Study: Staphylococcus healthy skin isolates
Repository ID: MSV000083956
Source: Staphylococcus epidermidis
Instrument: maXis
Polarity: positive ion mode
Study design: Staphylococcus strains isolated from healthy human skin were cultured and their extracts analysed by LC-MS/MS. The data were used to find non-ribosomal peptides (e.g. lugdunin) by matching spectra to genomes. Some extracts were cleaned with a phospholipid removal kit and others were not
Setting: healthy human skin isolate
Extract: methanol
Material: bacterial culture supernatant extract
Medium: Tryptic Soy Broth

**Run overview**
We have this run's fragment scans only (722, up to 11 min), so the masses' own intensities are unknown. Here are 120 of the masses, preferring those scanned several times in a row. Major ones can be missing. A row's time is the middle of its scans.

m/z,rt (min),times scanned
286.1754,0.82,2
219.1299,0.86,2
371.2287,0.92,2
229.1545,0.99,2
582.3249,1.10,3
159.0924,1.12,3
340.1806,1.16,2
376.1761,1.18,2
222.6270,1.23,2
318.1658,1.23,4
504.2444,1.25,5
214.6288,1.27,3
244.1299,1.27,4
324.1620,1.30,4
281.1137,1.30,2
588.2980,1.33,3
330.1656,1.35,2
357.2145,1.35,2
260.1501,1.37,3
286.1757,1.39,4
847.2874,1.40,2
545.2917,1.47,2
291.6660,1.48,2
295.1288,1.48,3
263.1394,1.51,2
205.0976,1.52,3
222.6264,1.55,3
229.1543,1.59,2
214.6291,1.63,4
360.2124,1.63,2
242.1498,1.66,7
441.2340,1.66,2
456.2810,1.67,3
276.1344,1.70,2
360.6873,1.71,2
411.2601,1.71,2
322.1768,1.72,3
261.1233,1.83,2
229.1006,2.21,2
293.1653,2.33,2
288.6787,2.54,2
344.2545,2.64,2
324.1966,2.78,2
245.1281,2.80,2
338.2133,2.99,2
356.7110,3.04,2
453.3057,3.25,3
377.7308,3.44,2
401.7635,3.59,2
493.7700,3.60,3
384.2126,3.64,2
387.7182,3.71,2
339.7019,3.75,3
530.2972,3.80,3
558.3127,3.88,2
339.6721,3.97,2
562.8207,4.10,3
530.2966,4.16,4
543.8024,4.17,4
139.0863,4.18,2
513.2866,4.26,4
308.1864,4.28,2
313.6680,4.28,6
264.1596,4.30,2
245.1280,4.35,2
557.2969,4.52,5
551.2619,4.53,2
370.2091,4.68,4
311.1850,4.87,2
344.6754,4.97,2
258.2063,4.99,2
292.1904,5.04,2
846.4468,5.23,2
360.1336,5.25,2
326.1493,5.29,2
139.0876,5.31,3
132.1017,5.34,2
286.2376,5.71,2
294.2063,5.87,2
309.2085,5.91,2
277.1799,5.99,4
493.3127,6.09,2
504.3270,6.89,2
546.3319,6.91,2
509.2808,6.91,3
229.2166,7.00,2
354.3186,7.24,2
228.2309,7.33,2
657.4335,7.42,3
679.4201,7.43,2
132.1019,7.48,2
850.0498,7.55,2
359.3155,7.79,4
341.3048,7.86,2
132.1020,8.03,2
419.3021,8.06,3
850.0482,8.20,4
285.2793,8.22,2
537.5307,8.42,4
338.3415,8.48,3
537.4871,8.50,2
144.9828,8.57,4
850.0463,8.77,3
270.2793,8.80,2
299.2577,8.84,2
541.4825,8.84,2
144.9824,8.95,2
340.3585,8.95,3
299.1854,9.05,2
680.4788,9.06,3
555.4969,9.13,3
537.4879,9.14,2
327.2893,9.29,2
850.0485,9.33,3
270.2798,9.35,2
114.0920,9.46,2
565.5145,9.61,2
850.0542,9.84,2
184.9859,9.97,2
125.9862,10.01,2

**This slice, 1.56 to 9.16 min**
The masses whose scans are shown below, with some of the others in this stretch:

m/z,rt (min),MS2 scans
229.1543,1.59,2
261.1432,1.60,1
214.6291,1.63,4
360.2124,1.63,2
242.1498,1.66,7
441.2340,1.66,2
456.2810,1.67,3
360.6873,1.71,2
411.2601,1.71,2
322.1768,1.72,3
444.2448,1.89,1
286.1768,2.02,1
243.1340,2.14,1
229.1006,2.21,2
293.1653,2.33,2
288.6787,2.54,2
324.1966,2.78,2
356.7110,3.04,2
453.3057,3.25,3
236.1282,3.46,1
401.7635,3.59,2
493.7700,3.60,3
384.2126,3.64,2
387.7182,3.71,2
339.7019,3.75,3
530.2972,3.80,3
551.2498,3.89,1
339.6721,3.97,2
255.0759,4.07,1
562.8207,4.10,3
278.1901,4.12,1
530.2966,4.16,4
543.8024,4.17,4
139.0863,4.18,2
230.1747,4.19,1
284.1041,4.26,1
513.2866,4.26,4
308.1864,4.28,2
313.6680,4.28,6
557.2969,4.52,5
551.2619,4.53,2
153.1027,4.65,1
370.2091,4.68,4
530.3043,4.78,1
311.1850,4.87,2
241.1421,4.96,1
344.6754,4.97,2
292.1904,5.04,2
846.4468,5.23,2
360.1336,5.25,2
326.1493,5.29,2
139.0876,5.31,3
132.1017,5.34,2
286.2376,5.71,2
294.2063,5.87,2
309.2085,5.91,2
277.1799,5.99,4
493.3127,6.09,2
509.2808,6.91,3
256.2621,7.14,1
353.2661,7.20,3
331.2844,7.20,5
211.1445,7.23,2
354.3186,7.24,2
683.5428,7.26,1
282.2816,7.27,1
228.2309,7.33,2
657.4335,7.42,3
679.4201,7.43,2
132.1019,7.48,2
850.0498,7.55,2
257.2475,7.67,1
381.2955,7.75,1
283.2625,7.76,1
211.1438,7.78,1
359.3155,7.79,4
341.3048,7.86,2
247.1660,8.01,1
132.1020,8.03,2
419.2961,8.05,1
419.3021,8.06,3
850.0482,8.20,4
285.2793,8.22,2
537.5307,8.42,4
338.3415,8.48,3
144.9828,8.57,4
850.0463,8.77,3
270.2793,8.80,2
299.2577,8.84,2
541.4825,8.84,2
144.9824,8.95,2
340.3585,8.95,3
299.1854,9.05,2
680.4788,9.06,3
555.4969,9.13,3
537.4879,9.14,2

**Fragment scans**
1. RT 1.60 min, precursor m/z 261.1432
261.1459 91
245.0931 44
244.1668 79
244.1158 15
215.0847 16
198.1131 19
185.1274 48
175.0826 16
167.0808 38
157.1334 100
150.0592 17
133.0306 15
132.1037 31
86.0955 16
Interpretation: Ion C11H21N2O5+, likely [M+H]+ of C11H20N2O5; structure open. Likely class: Carboxylic acids and derivatives.
Peak formulas, by exact mass: 261.1459 C11H21N2O5+ precursor | 244.1158 C11H18NO5+ (loss of NH3) | 198.1131 C10H16NO3+ (loss of CH5NO2) | 185.1274 C9H17N2O2+ (loss of C2H4O3) | 167.0808 C8H11N2O2+ | 157.1334 C8H17N2O+ | 86.0955 C5H12N+

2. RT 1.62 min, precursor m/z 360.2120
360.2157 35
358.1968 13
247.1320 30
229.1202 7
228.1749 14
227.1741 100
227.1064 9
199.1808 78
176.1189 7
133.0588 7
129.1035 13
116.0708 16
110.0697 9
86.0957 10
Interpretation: Ion C16H30N3O6+, likely [M+H]+ of C16H29N3O6; structure open.
Structure candidates for C16H29N3O6 [M+H]+, most likely first: 11% Leu-Leu-Asp, CC(C)CC(N)C(=O)NC(CC(C)C)C(=O)NC(CC(=O)O)C(=O)O | 10% Ile-Ile-Asp, CCC(C)C(N)C(=O)NC(C(=O)NC(CC(=O)O)C(=O)O)C(C)CC | 10% Leu-Ile-Asp, CCC(C)C(NC(=O)C(N)CC(C)C)C(=O)NC(CC(=O)O)C(=O)O | 10% Ile-Leu-Asp, CCC(C)C(N)C(=O)NC(CC(C)C)C(=O)NC(CC(=O)O)C(=O)O | 59% something else
Peak formulas, by exact mass: 360.2157 C16H30N3O6+ precursor | 247.1320 C15H19O3+ | 227.1741 C12H23N2O2+ | 227.1064 C15H15O2+ | 199.1808 C11H23N2O+ | 176.1189 C10H14N3+ | 133.0588 C4H9N2O3+ | 129.1035 C6H13N2O+ | 116.0708 C5H10NO2+ | 110.0697 C5H8N3+ | 86.0957 C5H12N+

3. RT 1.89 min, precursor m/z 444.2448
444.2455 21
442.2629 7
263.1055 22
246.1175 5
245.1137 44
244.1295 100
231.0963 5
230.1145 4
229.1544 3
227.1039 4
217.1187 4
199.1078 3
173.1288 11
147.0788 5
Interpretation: Ion C19H34N5O7+, likely [M+H]+ of C19H33N5O7; structure open.
Peak formulas, by exact mass: 444.2455 C19H34N5O7+ precursor | 245.1137 C10H17N2O5+ | 244.1295 C10H18N3O4+ | 231.0963 C9H15N2O5+ | 173.1288 C8H17N2O2+

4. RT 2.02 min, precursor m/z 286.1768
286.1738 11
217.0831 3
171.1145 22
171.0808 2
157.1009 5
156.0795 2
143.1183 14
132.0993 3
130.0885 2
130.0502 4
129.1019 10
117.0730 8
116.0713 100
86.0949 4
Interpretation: Ion C13H24N3O4+, likely [M+H]+ of C13H23N3O4; structure open.
Structure candidates for C13H23N3O4 [M+H]+, most likely first: 5% Ala-Val-Pro, CC(N)C(=O)NC(C(=O)N1CCCC1C(=O)O)C(C)C | 5% CC(C)CC(N)C(=O)NCC(=O)N1CCCC1C(=O)O | 4% Gly-Leu-Pro, CC(C)CC(NC(=O)CN)C(=O)N1CCCC1C(=O)O | 86% something else
Peak formulas, by exact mass: 286.1738 C13H24N3O4+ precursor | 171.1145 C8H15N2O2+ | 157.1009 C12H13+ | 143.1183 C7H15N2O+ | 129.1019 C6H13N2O+ | 116.0713 C5H10NO2+ | 86.0949 C5H12N+

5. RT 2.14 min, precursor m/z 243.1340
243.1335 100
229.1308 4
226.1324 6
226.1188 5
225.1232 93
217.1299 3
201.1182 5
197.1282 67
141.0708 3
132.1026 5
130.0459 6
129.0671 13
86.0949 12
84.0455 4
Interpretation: Ion C11H19N2O4+, likely [M+H]+ of C11H18N2O4; structure open. Likely class: Carboxylic acids and derivatives.
Structure candidates for C11H18N2O4 [M+H]+, most likely first: 38% CC(C)CC1NC(=O)C(CCC(=O)O)NC1=O | 6% Pyroglutamylleucine, CC(C)CC(NC(=O)C1CCC(=O)N1)C(=O)O | 6% 3-(5-butan-2-yl-3,6-dioxopiperazin-2-yl)propanoic acid, CCC(C)C1NC(=O)C(CCC(=O)O)NC1=O | 50% something else
Peak formulas, by exact mass: 243.1335 C11H19N2O4+ precursor | 225.1232 C11H17N2O3+ (loss of H2O) | 197.1282 C10H17N2O2+ (loss of CH2O2) | 132.1026 C6H14NO2+ | 129.0671 C5H9N2O2+ | 86.0949 C5H12N+ | 84.0455 C4H6NO+

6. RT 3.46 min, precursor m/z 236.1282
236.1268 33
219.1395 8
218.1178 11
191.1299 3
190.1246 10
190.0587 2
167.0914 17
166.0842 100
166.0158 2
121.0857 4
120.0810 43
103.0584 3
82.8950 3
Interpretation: Ion formula probably C13H18NO3+. Likely class: Carboxylic acids and derivatives.
Structure candidates for C13H17NO3 [M+H]+, most likely first: 29% 2-(2-methylpropanoylamino)-3-phenylpropanoic acid, CC(C)C(=O)NC(Cc1ccccc1)C(=O)O | 16% Phe-C4:0, CCCC(=O)NC(Cc1ccccc1)C(=O)O | 55% something else
Peak formulas, by exact mass: 236.1268 C13H18NO3+ precursor | 218.1178 C13H16NO2+ (loss of H2O) | 190.1246 C12H16NO+ (loss of CH2O2) | 166.0842 C9H12NO2+ (loss of C4H6O) | 120.0810 C8H10N+

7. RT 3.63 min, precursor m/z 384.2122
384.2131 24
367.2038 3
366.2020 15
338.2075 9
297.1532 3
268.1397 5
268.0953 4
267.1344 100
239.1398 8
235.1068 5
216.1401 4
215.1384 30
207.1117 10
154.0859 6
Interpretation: Ion C18H30N3O6+, likely [M+H]+ of C18H29N3O6; structure open.
Peak formulas, by exact mass: 384.2131 C18H30N3O6+ precursor | 366.2020 C18H28N3O5+ (loss of H2O) | 338.2075 C17H28N3O4+ (loss of CH2O2) | 267.1344 C13H19N2O4+ | 239.1398 C12H19N2O3+ | 235.1068 C12H15N2O3+ | 215.1384 C10H19N2O3+ | 207.1117 C11H15N2O2+ | 154.0859 C8H12NO2+

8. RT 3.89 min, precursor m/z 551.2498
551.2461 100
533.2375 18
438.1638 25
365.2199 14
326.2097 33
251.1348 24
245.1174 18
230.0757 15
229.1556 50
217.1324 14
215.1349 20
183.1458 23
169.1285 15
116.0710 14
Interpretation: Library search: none. Tentative formulas, best first: C32H36N2NaO5+ 0.09. Mass differences fit H2O to 533.2375. Low-mass fragments fit 116.0710 C5H10NO2+.

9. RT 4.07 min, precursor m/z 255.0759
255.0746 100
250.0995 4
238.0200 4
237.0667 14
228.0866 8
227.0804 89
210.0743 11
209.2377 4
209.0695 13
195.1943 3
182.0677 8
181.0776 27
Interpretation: Ion C14H11N2O3+, likely [M+H]+ of C14H10N2O3; structure open.
Structure candidates for C14H10N2O3 [M+H]+, most likely first: 15% 9H-Pyrido(3,4-b)indole-3-carboxylic acid, 1-acetyl-, CC(=O)c1nc(C(=O)O)cc2c1[nH]c1ccccc12 | 5% O=C(O)c1cc2c([nH]c3ccccc32)c(C=CO)n1 (in silico) | 3% 5-methyl-4-oxo-1H-1,10-phenanthroline-2-carboxylic acid, Cc1cc2cccnc2c2[nH]c(C(=O)O)cc(=O)c12 | 77% something else
Peak formulas, by exact mass: 255.0746 C14H11N2O3+ precursor | 237.0667 C14H9N2O2+ (loss of H2O) | 227.0804 C13H11N2O2+ (loss of CO) | 209.0695 C13H9N2O+ (loss of CH2O2) | 181.0776 C12H9N2+ (loss of C2H2O3)

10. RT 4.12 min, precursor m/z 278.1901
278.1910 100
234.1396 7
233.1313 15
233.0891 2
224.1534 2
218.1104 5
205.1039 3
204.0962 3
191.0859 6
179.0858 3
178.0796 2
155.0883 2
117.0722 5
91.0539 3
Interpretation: The ion is C20H24N+. Likely class: Dibenzocycloheptenes.
Peak formulas, by exact mass: 278.1910 C20H24N+ precursor | 233.1313 C18H17+ (loss of C2H7N) | 191.0859 C15H11+ (loss of C5H13N) | 179.0858 C14H11+ (loss of C6H13N) | 91.0539 C7H7+

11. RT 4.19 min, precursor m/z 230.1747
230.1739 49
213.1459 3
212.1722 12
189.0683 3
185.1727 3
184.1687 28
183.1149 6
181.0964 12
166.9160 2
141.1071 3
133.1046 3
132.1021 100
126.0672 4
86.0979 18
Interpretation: Ion C12H24NO3+, likely [M+H]+ of C12H23NO3; structure open.
Peak formulas, by exact mass: 230.1739 C12H24NO3+ precursor | 184.1687 C11H22NO+ (loss of CH2O2) | 132.1021 C6H14NO2+ (loss of C6H10O) | 86.0979 C5H12N+

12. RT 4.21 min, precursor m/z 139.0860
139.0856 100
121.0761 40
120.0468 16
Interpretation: The ion is C7H11N2O+.
Peak formulas, by exact mass: 139.0856 C7H11N2O+ precursor | 121.0761 C7H9N2+ (loss of H2O)

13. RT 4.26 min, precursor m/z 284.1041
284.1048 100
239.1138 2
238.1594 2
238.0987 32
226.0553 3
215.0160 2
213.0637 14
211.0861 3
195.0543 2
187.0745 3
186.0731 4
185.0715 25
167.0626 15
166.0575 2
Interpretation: Ion C15H14N3O3+, likely [M+H]+ of C15H13N3O3; structure open.
Structure candidates for C15H13N3O3 [M+H]+, most likely first: 29% 2-(9H-pyrido[3,4-b]indole-3-carbonylamino)propanoic acid, CC(NC(=O)c1cc2c(cn1)[nH]c1ccccc12)C(=O)O | 15% CC(NC(=O)c1nccc2c1[nH]c1ccccc12)C(=O)O (in silico) | 56% something else
Peak formulas, by exact mass: 284.1048 C15H14N3O3+ precursor | 238.0987 C14H12N3O+ (loss of CH2O2) | 213.0637 C12H9N2O2+ (loss of C3H5NO) | 211.0861 C13H11N2O+ (loss of C2H3NO2) | 195.0543 C12H7N2O+ (loss of C3H7NO2) | 185.0715 C11H9N2O+ (loss of C4H5NO2)

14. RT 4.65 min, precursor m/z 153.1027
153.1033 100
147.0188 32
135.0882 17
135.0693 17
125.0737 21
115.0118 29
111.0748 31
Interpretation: Ion formula probably C8H13N2O+. A better scan would help confirm this.

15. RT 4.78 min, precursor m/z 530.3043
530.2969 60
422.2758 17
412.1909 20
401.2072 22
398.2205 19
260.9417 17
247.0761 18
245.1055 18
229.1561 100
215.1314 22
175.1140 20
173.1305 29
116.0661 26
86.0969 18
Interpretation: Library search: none. No confident formula. Low-mass fragments fit 86.0969 C5H12N+.

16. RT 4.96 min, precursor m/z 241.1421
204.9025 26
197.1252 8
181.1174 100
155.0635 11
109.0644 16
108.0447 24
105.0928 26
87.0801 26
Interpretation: Ion formula probably C13H21O4+. This ion alone may not settle the call. Much of the strong signal is not assigned to this ion.

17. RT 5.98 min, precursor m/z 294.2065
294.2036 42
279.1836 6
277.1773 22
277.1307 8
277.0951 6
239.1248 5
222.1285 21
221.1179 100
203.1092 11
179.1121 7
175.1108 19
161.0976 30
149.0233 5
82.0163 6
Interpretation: The ion is C17H28NO3+.
Peak formulas, by exact mass: 294.2036 C17H28NO3+ precursor | 277.1773 C17H25O3+ (loss of NH3) | 221.1179 C13H17O3+ (loss of C4H11N) | 175.1108 C12H15O+ | 161.0976 C11H13O+ | 149.0233 C8H5O3+

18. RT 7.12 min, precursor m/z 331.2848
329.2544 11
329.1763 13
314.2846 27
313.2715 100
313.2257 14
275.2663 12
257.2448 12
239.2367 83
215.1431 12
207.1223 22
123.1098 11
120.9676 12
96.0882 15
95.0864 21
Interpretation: Tentatively the lipid MG 16:0 (C19H38O4, [M+H]+).
Peak formulas, by exact mass: 313.2715 C19H37O3+ (loss of H2O) | 257.2448 C16H33O2+ (loss of C3H6O2) | 239.2367 C16H31O+ (loss of C3H8O3) | 95.0864 C7H11+

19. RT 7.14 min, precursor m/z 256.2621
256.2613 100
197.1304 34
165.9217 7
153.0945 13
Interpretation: Ion formula probably C16H34NO+.

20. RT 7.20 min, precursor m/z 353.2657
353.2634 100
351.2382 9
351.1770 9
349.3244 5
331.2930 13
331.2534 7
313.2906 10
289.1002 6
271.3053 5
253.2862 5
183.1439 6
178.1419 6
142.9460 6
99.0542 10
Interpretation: Comes out with scan 18, and together they fit one molecule, C19H38O4, as [M+H]+ there and [M+Na]+ here. That would make the ion C19H38NaO4+.

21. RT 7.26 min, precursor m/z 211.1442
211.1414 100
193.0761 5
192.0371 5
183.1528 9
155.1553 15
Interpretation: Ion formula probably C11H19N2O2+.

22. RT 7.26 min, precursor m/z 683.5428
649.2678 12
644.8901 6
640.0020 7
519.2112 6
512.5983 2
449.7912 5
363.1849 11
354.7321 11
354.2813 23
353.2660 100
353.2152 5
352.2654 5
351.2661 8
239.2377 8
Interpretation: Comes out with scan 18, and the two masses fit one molecule, C19H38O4, as [M+H]+ there and [2M+Na]+ here. That would make the ion C38H76NaO8+.
Peak formulas, by exact mass: 353.2152 C16H33O8+ | 239.2377 C16H31O+

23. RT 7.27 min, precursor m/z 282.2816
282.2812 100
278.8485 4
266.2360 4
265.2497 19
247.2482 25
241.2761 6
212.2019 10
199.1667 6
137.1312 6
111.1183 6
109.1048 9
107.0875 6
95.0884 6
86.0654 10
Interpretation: The ion is C18H36NO+. A better scan would help confirm this.

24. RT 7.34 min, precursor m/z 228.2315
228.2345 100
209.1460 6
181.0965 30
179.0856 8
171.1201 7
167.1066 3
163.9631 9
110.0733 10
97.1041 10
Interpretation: The ion is C14H30NO+. A better scan would help confirm this.

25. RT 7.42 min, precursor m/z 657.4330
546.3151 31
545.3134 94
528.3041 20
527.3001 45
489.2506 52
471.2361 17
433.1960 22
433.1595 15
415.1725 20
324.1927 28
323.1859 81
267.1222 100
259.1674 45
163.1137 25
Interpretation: [M+H]+ of C39H60O8; best candidate, uncertain: CC(C)(C)c1cc(CCC(=O)OCC(CO)(CO)COC(=O)CCc2cc(C(C)(C)C)c(O)c(C(C)(C)C)c2)cc(C(C)(C)C)c1O.
Structure candidates for C39H60O8 [M+H]+, most likely first: 56% CC(C)(C)c1cc(CCC(=O)OCC(CO)(CO)COC(=O)CCc2cc(C(C)(C)C)c(O)c(C(C)(C)C)c2)cc(C(C)(C)C)c1O | 4% CC(C)(C)c1cc(CCC(=O)OCC(C)(COC(=O)CCc2cc(C(C)(C)C)c(O)c(C(C)(C)C)c2)C(O)O)cc(C(C)(C)C)c1O | 40% something else
Peak formulas, by exact mass: 545.3134 C31H45O8+ | 527.3001 C31H43O7+ | 489.2506 C27H37O8+ | 471.2361 C27H35O7+ | 415.1725 C23H27O7+ | 323.1859 C18H27O5+ | 267.1222 C14H19O5+ | 259.1674 C17H23O2+

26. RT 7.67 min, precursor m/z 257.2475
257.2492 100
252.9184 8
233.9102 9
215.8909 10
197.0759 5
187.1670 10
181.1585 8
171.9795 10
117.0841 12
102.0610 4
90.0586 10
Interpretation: The ion is C16H33O2+. A better scan would help confirm this.

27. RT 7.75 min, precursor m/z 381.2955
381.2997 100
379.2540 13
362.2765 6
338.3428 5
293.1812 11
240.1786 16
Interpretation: The ion is C21H42NaO4+. This ion alone may not settle the call.

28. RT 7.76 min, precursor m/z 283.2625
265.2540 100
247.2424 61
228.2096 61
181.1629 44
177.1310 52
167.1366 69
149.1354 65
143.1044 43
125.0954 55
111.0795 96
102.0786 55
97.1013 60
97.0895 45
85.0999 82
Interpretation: Ion C18H35O2+, likely [M+H]+ of C18H34O2; structure open.

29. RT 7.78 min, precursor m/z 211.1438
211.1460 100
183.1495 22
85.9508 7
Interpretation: Ion C11H19N2O2+, likely [M+H]+ of C11H18N2O2; structure open. A better scan would help confirm this.
Structure candidates for C11H18N2O2 [M+H]+, most likely first: 35% Cyclo(proline-leucine), CC(C)CC1NC(=O)C2CCCN2C1=O | 65% something else
Peak formulas, by exact mass: 211.1460 C11H19N2O2+ precursor | 183.1495 C10H19N2O+ (loss of CO)

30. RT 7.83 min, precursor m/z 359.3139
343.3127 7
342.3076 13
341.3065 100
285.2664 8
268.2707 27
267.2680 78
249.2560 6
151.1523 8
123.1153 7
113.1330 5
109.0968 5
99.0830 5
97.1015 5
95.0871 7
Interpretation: Tentatively the lipid MG 18:0 (C21H42O4, [M+H]+).
Peak formulas, by exact mass: 341.3065 C21H41O3+ (loss of H2O) | 267.2680 C18H35O+ (loss of C3H8O3) | 249.2560 C18H33+ | 123.1153 C9H15+ | 113.1330 C8H17+ | 97.1015 C7H13+ | 95.0871 C7H11+

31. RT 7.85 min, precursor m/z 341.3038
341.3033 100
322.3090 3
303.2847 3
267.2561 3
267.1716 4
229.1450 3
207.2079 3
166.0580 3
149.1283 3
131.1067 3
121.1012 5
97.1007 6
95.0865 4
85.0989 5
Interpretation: Ion formula probably C21H41O3+.

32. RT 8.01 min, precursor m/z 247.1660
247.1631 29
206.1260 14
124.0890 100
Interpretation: Ion formula probably C16H23O2+. A better scan would help confirm this.

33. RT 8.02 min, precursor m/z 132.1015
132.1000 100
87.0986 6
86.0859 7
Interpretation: The ion is C6H14NO2+. A better scan would help confirm this.

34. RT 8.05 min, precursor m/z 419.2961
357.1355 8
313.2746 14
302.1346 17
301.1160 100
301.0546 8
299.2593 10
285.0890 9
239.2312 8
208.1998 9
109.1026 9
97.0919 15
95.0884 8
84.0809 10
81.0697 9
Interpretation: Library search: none. No confident formula. Low-mass fragments fit 109.1026 C8H13+, 84.0809 C5H10N+.

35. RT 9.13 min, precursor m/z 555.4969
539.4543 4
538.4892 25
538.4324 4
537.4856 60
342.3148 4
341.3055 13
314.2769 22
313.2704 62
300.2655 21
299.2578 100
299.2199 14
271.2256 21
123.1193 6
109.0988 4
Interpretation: Ion C34H67O5+, likely [M+H]+ of C34H66O5; structure open. Likely class: Glycerolipids.
Peak formulas, by exact mass: 537.4856 C34H65O4+ (loss of H2O) | 341.3055 C21H41O3+ | 313.2704 C19H37O3+ | 299.2578 C18H35O3+ | 299.2199 C17H31O4+ | 271.2256 C16H31O3+

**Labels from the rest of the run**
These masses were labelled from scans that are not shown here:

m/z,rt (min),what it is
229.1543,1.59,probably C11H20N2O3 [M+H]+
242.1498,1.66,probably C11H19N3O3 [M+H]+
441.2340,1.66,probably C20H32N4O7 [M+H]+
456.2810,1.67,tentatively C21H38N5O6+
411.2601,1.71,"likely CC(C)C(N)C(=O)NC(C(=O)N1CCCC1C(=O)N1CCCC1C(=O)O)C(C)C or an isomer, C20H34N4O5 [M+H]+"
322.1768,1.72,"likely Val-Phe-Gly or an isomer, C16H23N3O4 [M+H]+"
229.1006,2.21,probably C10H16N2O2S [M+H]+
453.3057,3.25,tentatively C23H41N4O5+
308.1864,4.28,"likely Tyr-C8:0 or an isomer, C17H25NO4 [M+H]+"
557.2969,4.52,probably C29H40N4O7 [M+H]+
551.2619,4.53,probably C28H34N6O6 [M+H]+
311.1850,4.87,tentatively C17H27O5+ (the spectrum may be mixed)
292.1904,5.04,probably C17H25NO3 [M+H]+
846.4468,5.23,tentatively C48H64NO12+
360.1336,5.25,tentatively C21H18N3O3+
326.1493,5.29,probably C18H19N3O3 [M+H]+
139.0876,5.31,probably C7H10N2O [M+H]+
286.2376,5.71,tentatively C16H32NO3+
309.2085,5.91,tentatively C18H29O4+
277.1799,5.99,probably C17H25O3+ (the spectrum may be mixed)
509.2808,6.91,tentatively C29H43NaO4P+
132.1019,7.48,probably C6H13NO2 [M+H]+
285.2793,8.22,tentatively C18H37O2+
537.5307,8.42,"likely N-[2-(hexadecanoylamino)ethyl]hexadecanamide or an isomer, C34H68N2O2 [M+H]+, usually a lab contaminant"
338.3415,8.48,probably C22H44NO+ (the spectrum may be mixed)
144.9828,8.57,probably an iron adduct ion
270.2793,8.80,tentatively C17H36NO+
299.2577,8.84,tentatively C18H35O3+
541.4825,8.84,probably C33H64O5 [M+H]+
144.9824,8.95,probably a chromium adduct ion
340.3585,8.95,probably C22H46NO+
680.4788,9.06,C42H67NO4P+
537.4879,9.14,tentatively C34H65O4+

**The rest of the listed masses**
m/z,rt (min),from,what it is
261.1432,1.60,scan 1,probably C11H20N2O5 [M+H]+
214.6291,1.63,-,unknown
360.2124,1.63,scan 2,probably C16H29N3O6 [M+H]+
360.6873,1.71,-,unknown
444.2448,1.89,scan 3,probably C19H33N5O7 [M+H]+
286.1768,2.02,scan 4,probably C13H23N3O4 [M+H]+
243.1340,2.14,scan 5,probably C11H18N2O4 [M+H]+
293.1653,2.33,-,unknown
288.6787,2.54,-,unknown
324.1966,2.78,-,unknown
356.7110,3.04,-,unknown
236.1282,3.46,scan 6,tentatively C13H18NO3+
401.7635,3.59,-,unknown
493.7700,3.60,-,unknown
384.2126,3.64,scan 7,probably C18H29N3O6 [M+H]+
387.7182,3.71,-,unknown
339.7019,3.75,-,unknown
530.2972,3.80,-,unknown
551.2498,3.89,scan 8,unknown
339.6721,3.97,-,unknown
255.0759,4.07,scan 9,probably C14H10N2O3 [M+H]+
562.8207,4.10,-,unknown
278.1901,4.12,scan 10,C20H24N+
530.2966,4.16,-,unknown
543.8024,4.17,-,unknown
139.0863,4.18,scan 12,C7H11N2O+
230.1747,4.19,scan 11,probably C12H23NO3 [M+H]+
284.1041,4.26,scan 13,probably C15H13N3O3 [M+H]+
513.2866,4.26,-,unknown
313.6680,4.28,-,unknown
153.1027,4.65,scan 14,tentatively C8H13N2O+
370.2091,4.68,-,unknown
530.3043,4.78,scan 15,unknown
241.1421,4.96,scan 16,tentatively C13H21O4+ (the spectrum may be mixed)
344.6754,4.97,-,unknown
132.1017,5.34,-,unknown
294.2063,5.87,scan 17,C17H28NO3+
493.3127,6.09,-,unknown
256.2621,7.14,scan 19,tentatively C16H34NO+
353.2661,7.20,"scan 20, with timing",probably [M+Na]+ of the molecule that gives 331.2844 (tentatively MG 16:0)
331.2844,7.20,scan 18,"tentatively MG 16:0, C19H38O4 [M+H]+"
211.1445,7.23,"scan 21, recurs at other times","tentatively C11H19N2O2+ (perhaps background, or a peak's tail)"
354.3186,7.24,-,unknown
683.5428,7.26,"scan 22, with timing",probably [2M+Na]+ of the molecule that gives 331.2844 (tentatively MG 16:0)
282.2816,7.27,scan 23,probably C18H36NO+
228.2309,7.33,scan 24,probably C14H30NO+
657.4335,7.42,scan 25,"tentatively CC(C)(C)c1cc(CCC(=O)OCC(CO)(CO)COC(=O)CCc2cc(C(C)(C)C)c(O)c(C(C)(C)C)c2)cc(C(C)(C)C)c1O, C39H60O8 [M+H]+, usually a lab contaminant"
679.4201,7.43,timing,"probably [M+Na]+ of the molecule that gives 657.4335 (C39H60O8), usually a lab contaminant"
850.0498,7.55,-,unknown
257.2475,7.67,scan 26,probably C16H33O2+
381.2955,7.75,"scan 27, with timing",probably [M+Na]+ of the molecule that gives 359.3155 (tentatively MG 18:0)
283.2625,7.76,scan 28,probably C18H34O2 [M+H]+
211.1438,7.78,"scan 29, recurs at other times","probably C11H18N2O2 [M+H]+ (perhaps background, or a peak's tail)"
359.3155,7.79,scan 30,"tentatively MG 18:0, C21H42O4 [M+H]+"
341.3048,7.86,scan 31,tentatively C21H41O3+
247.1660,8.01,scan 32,tentatively C16H23O2+
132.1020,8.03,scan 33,probably C6H14NO2+
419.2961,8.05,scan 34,unknown
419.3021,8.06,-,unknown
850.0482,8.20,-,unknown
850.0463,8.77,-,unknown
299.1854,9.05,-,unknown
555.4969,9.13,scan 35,probably C34H66O5 [M+H]+

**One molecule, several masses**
- At 7.20 min, 3 masses probably come from one molecule, tentatively MG 16:0 (C19H38O4): 331.2844 [M+H]+, 353.2661 [M+Na]+ and 683.5428 [2M+Na]+.
- At 7.42 min, 2 masses probably come from one molecule, tentatively CC(C)(C)c1cc(CCC(=O)OCC(CO)(CO)COC(=O)CCc2cc(C(C)(C)C)c(O)c(C(C)(C)C)c2)cc(C(C)(C)C)c1O (C39H60O8), usually a lab contaminant: 657.4335 [M+H]+ and 679.4201 [M+Na]+.
- At 7.79 min, 2 masses probably come from one molecule, tentatively MG 18:0 (C21H42O4): 359.3155 [M+H]+ and 381.2955 [M+Na]+.